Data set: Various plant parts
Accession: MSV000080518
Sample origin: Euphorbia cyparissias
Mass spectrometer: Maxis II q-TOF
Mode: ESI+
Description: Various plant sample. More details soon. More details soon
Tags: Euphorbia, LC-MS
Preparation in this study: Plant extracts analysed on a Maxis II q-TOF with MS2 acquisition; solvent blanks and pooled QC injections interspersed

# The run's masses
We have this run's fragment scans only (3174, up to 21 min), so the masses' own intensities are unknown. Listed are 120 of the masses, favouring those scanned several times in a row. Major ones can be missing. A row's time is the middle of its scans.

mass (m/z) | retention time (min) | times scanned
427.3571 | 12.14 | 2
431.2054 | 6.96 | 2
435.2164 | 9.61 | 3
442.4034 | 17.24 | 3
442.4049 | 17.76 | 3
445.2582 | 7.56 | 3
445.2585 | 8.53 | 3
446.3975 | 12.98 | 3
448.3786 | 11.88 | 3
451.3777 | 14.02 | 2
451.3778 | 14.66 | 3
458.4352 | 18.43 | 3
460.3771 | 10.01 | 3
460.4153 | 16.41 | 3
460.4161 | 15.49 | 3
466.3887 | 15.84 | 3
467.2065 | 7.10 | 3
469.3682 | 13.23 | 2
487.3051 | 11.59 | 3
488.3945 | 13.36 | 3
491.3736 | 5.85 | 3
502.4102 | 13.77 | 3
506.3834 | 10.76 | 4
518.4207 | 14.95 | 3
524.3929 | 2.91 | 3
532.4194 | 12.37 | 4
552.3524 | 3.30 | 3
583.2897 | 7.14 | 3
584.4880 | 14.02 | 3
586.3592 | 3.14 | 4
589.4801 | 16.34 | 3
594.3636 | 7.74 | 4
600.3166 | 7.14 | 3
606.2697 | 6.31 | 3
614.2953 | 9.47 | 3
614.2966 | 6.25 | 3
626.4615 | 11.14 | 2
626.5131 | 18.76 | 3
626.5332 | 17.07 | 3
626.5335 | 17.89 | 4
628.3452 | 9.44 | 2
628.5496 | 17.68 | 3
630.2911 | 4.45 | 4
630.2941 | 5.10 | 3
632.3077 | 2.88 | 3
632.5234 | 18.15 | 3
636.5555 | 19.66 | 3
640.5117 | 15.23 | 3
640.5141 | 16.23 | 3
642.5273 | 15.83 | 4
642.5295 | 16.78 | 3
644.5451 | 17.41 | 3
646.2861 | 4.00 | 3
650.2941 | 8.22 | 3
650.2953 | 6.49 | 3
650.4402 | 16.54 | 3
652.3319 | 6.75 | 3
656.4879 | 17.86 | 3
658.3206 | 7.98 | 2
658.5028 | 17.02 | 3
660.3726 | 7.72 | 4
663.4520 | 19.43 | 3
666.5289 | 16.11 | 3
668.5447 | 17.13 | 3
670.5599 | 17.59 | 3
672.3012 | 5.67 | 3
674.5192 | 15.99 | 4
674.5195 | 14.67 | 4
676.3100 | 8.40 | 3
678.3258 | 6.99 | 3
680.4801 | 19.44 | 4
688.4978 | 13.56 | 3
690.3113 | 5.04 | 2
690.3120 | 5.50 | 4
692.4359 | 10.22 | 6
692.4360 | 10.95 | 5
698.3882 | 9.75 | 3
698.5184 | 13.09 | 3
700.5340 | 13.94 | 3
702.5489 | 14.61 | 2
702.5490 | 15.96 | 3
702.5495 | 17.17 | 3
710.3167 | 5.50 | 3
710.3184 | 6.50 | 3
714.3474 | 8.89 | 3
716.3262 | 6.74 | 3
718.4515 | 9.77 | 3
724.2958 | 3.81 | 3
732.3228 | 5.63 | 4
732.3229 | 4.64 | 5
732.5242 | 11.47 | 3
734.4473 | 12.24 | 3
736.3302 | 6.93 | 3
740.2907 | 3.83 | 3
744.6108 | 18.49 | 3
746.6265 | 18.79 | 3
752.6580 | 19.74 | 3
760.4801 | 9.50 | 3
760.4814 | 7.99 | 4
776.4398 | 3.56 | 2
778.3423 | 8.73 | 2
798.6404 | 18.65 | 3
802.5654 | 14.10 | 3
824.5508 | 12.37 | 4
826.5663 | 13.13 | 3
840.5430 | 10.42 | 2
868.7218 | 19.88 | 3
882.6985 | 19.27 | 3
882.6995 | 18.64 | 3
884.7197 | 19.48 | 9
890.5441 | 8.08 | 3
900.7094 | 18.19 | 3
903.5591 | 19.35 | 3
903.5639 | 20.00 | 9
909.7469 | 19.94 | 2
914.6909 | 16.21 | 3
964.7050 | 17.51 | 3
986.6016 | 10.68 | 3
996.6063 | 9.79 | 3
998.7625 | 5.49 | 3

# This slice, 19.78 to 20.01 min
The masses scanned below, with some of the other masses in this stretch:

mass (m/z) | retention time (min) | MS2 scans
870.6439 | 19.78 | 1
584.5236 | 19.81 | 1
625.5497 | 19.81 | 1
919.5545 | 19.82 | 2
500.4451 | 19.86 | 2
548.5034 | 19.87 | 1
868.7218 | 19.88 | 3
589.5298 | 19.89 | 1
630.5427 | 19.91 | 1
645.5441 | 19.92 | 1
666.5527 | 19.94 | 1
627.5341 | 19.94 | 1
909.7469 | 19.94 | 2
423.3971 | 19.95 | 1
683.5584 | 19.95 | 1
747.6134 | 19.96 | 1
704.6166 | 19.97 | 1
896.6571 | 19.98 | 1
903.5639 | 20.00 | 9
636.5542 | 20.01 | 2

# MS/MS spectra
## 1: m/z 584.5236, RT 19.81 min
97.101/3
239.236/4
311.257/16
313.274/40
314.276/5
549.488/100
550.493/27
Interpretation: Fragments are those of a diacylglycerol. Mass fits DG 16:0_16:1, C35H66O5, as [M+NH4]+. Chain lengths come from the fragments; sn-positions and double-bond positions are open.
Peak assignments:
- m/z 239.236 C16H31O+
- m/z 311.257 C19H35O3+
- m/z 313.274 C19H37O3+
- m/z 549.488 C35H65O4+ (loss of H2O + NH3)

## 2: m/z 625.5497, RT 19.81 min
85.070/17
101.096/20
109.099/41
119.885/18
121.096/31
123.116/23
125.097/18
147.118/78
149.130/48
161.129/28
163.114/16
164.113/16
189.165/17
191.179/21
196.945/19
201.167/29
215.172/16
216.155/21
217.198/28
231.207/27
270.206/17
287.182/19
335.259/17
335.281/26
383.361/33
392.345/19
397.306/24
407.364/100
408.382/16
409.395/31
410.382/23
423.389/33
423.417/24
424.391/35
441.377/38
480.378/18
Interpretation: The ion is C37H73N2O5+. This ion alone may not settle the call. Confidence 0.93.
Peak assignments:
- m/z 101.096 C6H13O+
- m/z 109.099 C8H13+
- m/z 123.116 C9H15+
- m/z 125.097 C8H13O+
- m/z 147.118 C11H15+
- m/z 149.130 C11H17+
- m/z 161.129 C7H17N2O2+
- m/z 189.165 C14H21+
- m/z 191.179 C14H23+
- m/z 231.207 C12H27N2O2+
- m/z 270.206 C15H28NO3+
- m/z 335.259 C21H35O3+
- m/z 383.361 C23H47N2O2+
- m/z 397.306 C22H41N2O4+
- m/z 407.364 C25H47N2O2+
- m/z 408.382 C26H50NO2+
- m/z 423.389 C26H51N2O2+
- m/z 423.417 C28H55O2+

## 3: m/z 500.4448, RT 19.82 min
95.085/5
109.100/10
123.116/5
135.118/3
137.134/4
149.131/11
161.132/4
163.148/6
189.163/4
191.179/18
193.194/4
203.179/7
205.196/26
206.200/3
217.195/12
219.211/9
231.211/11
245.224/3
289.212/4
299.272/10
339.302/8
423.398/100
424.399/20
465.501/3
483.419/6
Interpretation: C33H58NO2+; most likely C33H54O2 as [M+NH4]+. No structure assigned. Confidence 0.95.
Peak assignments:
- m/z 95.085 C7H11+
- m/z 109.100 C8H13+
- m/z 123.116 C9H15+
- m/z 137.134 C10H17+
- m/z 149.131 C11H17+
- m/z 161.132 C12H17+
- m/z 163.148 C12H19+
- m/z 191.179 C14H23+
- m/z 203.179 C15H23+
- m/z 205.196 C15H25+
- m/z 217.195 C16H25+
- m/z 219.211 C16H27+
- m/z 231.211 C17H27+
- m/z 299.272 C22H35+
- m/z 339.302 C25H39+
- m/z 423.398 C31H51+ (loss of C2H7NO2)
- m/z 483.419 C33H55O2+ (loss of NH3)

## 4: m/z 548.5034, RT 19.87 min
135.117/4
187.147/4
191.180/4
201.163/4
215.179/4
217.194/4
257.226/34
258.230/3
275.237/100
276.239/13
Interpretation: C35H66NO3+; most likely C35H62O3 as [M+NH4]+. No structure assigned. Confidence 0.95.
Peak assignments:
- m/z 135.117 C10H15+
- m/z 187.147 C14H19+
- m/z 201.163 C15H21+
- m/z 215.179 C16H23+
- m/z 217.194 C16H25+
- m/z 257.226 C19H29+
- m/z 275.237 C19H31O+

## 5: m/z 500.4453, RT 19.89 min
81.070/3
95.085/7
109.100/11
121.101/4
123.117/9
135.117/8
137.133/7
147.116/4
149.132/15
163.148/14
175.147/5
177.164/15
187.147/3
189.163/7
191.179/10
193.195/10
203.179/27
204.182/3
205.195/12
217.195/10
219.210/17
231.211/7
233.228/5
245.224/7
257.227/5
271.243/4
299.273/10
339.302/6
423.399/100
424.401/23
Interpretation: C33H58NO2+; most likely C33H54O2 as [M+NH4]+. No structure assigned. Confidence 0.96.
Peak assignments:
- m/z 95.085 C7H11+
- m/z 109.100 C8H13+
- m/z 123.117 C9H15+
- m/z 135.117 C10H15+
- m/z 137.133 C10H17+
- m/z 149.132 C11H17+
- m/z 163.148 C12H19+
- m/z 175.147 C13H19+
- m/z 177.164 C13H21+
- m/z 189.163 C14H21+
- m/z 191.179 C14H23+
- m/z 193.195 C14H25+
- m/z 203.179 C15H23+
- m/z 205.195 C15H25+
- m/z 217.195 C16H25+
- m/z 219.210 C16H27+
- m/z 231.211 C17H27+
- m/z 233.228 C17H29+
- m/z 245.224 C18H29+
- m/z 257.227 C19H29+
- m/z 271.243 C20H31+
- m/z 299.273 C22H35+
- m/z 339.302 C25H39+
- m/z 423.399 C31H51+ (loss of C2H7NO2)

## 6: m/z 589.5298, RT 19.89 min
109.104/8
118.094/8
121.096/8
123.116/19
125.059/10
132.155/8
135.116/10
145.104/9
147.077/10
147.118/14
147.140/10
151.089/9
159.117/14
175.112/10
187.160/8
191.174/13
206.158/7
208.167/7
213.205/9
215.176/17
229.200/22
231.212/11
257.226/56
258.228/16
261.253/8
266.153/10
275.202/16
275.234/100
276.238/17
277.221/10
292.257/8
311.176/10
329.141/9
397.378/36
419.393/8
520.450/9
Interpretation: The ion is C37H69N2O3+. This ion alone may not settle the call. Confidence 0.95.
Peak assignments:
- m/z 123.116 C9H15+
- m/z 125.059 C7H9O2+
- m/z 135.116 C10H15+
- m/z 147.077 C5H11N2O3+
- m/z 147.118 C11H15+
- m/z 147.140 C8H19O2+
- m/z 159.117 C12H15+
- m/z 175.112 C12H15O+
- m/z 191.174 C9H23N2O2+
- m/z 208.167 C13H22NO+
- m/z 215.176 C11H23N2O2+
- m/z 231.212 C17H27+
- m/z 257.226 C19H29+
- m/z 261.253 C14H33N2O2+
- m/z 275.202 C18H27O2+

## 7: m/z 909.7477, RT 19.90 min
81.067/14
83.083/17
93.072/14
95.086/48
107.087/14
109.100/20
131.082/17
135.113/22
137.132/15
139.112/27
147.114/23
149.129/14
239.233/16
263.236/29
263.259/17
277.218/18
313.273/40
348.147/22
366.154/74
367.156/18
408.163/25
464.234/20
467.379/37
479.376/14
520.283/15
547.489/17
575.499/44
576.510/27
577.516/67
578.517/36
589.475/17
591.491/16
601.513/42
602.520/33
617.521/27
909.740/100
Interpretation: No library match. No confident formula. By mass alone: 107.087 C8H11+.

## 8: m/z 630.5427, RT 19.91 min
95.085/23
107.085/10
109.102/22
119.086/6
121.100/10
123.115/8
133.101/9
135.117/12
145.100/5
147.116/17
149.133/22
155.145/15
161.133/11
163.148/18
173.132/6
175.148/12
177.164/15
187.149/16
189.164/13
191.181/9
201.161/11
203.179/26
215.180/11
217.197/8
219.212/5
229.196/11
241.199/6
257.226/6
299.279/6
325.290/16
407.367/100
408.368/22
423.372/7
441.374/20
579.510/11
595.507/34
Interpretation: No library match. No confident formula. Neutral losses: H2O + NH3 to 595.507. By mass alone: 155.145 C10H19O+, 135.117 C10H15+, 109.102 C8H13+.

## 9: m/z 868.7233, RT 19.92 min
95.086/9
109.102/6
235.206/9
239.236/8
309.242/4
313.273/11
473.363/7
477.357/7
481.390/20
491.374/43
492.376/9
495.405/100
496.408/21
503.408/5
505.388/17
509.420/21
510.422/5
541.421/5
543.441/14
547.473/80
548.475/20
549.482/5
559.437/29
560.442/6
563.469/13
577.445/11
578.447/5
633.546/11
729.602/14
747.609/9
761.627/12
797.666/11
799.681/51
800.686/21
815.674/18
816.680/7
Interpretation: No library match. No confident formula. By mass alone: 109.102 C8H13+, 95.086 C7H11+.

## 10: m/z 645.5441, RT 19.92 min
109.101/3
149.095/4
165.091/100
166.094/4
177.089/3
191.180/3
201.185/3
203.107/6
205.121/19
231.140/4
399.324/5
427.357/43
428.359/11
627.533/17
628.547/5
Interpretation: C41H73O5+; most likely C41H72O5 as [M+H]+. No structure assigned. Confidence 0.84.
Peak assignments:
- m/z 165.091 C10H13O2+
- m/z 203.107 C13H15O2+
- m/z 205.121 C13H17O2+
- m/z 231.140 C15H19O2+
- m/z 399.324 C27H43O2+
- m/z 427.357 C29H47O2+
- m/z 627.533 C41H71O4+ (loss of H2O)

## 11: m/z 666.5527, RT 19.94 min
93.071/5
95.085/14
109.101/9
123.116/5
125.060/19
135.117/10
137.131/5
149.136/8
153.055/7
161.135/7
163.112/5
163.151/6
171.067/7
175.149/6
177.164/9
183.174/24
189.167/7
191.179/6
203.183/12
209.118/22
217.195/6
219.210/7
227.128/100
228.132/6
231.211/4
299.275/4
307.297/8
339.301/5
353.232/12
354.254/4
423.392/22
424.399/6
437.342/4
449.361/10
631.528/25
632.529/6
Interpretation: C38H73FN5OS+ fits the precursor's mass; [M+H]+ of C38H72FN5OS. Structure not assigned.
Peak assignments:
- m/z 95.085 C7H11+
- m/z 109.101 C8H13+
- m/z 123.116 C9H15+
- m/z 137.131 C10H17+
- m/z 153.055 C6H6FN4+
- m/z 163.112 C11H15O+
- m/z 163.151 C9H20FO+
- m/z 183.174 C12H23O+
- m/z 189.167 C11H25S+
- m/z 203.183 C12H27S+
- m/z 209.118 C10H14FN4+
- m/z 307.297 C21H39O+
- m/z 339.301 C25H39+
- m/z 631.528 C38H71N4OS+ (loss of H2FN)

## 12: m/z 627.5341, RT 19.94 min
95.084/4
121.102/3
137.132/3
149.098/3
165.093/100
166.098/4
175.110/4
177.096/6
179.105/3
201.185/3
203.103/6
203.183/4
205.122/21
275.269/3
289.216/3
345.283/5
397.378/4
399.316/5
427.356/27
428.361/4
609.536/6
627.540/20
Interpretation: Comes out with scan 10, and together they fit one molecule, C41H72O5, as [M+H]+ there and [M+H-H2O]+ here. That would make the ion C41H71O4+.
Peak assignments:
- m/z 165.093 C10H13O2+
- m/z 205.122 C13H17O2+
- m/z 427.356 C29H47O2+
- m/z 627.540 precursor

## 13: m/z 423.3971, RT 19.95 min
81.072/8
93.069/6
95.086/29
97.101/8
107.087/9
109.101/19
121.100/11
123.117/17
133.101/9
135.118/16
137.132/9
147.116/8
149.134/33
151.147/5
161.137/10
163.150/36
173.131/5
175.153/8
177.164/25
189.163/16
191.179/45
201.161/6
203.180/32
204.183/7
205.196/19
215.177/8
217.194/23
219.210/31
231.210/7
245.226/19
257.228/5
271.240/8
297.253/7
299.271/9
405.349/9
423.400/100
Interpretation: Tentative composition C31H51+. Confidence 0.80.
Peak assignments:
- m/z 93.069 C7H9+
- m/z 95.086 C7H11+
- m/z 97.101 C7H13+
- m/z 107.087 C8H11+
- m/z 109.101 C8H13+
- m/z 123.117 C9H15+
- m/z 137.132 C10H17+
- m/z 147.116 C11H15+
- m/z 151.147 C11H19+
- m/z 163.150 C12H19+
- m/z 173.131 C13H17+
- m/z 177.164 C13H21+
- m/z 189.163 C14H21+
- m/z 191.179 C14H23+
- m/z 203.180 C15H23+
- m/z 205.196 C15H25+
- m/z 215.177 C16H23+
- m/z 217.194 C16H25+
- m/z 219.210 C16H27+
- m/z 231.210 C17H27+
- m/z 245.226 C18H29+
- m/z 257.228 C19H29+
- m/z 271.240 C20H31+
- m/z 299.271 C22H35+
- m/z 423.400 precursor

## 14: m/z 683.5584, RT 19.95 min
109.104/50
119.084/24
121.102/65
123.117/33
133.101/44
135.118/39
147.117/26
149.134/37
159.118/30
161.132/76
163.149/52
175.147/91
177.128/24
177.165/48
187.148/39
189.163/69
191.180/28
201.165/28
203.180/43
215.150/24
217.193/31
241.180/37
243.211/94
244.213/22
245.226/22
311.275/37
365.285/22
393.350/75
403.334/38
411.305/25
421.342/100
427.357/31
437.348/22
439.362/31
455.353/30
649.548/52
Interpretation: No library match. Tentative formulas, best first: C44H75O5+ 0.55. The first would be C44H74O5 as [M+H]+. If C44H75O5+: assigned ions: 455.353 C30H47O3+, 427.357 C29H47O2+, 421.342 C30H45O+, 411.305 C24H43O5+, 393.350 C29H45+, 365.285 C26H37O+, 311.275 C23H35+, 245.226 C18H29+, 243.211 C18H27+, 241.180 C14H25O3+, 217.193 C16H25+, 203.180 C15H23+, 201.165 C15H21+, 191.180 C14H23+, 189.163 C14H21+, 187.148 C14H19+, 177.165 C13H21+, 177.128 C12H17O+, 175.147 C13H19+, 163.149 C12H19+, 161.132 C12H17+, 159.118 C12H15+, 147.117 C11H15+, 135.118 C10H15+, 123.117 C9H15+, 119.084 C9H11+.

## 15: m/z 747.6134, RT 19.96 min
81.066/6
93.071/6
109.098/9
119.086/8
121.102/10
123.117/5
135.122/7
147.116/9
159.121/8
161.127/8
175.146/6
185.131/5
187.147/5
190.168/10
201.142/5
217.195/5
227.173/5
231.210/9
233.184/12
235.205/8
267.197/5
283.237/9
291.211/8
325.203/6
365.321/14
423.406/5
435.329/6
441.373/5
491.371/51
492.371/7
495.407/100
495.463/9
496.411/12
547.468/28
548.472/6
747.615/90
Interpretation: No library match. No confident formula. By mass alone: 93.071 C7H9+.

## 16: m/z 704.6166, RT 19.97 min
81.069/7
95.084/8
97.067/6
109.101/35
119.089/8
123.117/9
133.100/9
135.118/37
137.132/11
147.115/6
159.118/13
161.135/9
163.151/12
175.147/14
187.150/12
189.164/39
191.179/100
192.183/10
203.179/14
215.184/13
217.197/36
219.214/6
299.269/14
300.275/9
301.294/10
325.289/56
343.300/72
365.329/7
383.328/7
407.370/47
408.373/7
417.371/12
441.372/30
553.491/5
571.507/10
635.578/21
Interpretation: The ion is C44H82NO5+. Confidence 0.97.
Peak assignments:
- m/z 81.069 C6H9+
- m/z 95.084 C7H11+
- m/z 109.101 C8H13+
- m/z 123.117 C9H15+
- m/z 135.118 C10H15+
- m/z 137.132 C10H17+
- m/z 147.115 C11H15+
- m/z 159.118 C12H15+
- m/z 175.147 C13H19+
- m/z 187.150 C14H19+
- m/z 189.164 C14H21+
- m/z 191.179 C14H23+
- m/z 203.179 C15H23+
- m/z 217.197 C16H25+
- m/z 299.269 C22H35+
- m/z 325.289 C24H37+
- m/z 343.300 C24H39O+
- m/z 383.328 C27H43O+
- m/z 417.371 C28H49O2+
- m/z 571.507 C38H67O3+

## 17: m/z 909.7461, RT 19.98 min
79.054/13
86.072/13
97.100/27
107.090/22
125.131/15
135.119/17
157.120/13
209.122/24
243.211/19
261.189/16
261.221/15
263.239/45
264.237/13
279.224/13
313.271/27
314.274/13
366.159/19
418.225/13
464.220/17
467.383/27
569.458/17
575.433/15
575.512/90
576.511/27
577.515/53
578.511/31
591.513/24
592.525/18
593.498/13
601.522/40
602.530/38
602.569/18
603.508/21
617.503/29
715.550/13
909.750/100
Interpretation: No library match. No confident formula. By mass alone: 125.131 C9H17+, 97.100 C7H13+.

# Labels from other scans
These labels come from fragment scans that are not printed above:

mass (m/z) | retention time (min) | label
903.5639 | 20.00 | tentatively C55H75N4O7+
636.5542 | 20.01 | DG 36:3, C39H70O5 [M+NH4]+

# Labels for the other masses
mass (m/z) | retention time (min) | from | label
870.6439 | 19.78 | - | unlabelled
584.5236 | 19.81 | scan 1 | DG 16:0_16:1, C35H66O5 [M+NH4]+
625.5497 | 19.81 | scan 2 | probably C37H73N2O5+
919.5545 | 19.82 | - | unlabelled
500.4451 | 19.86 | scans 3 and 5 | probably C33H54O2 [M+NH4]+
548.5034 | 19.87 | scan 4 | probably C35H62O3 [M+NH4]+
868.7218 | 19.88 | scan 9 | unlabelled
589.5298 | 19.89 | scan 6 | probably C37H69N2O3+
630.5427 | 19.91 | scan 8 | unlabelled
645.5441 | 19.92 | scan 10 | probably C41H72O5 [M+H]+
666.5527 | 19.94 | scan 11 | probably C38H72FN5OS [M+H]+
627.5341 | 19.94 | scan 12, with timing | probably [M+H-H2O]+ of the molecule that gives 645.5441 (C41H72O5)
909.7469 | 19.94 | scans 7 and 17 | unlabelled
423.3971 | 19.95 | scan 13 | tentatively C31H51+
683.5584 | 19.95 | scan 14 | unlabelled
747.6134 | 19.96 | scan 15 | unlabelled
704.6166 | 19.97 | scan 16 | C44H82NO5+
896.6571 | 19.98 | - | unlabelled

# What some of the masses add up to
- At 19.92 min, 2 masses probably come from one molecule, C41H72O5: 645.5441 [M+H]+ and 627.5341 [M+H-H2O]+.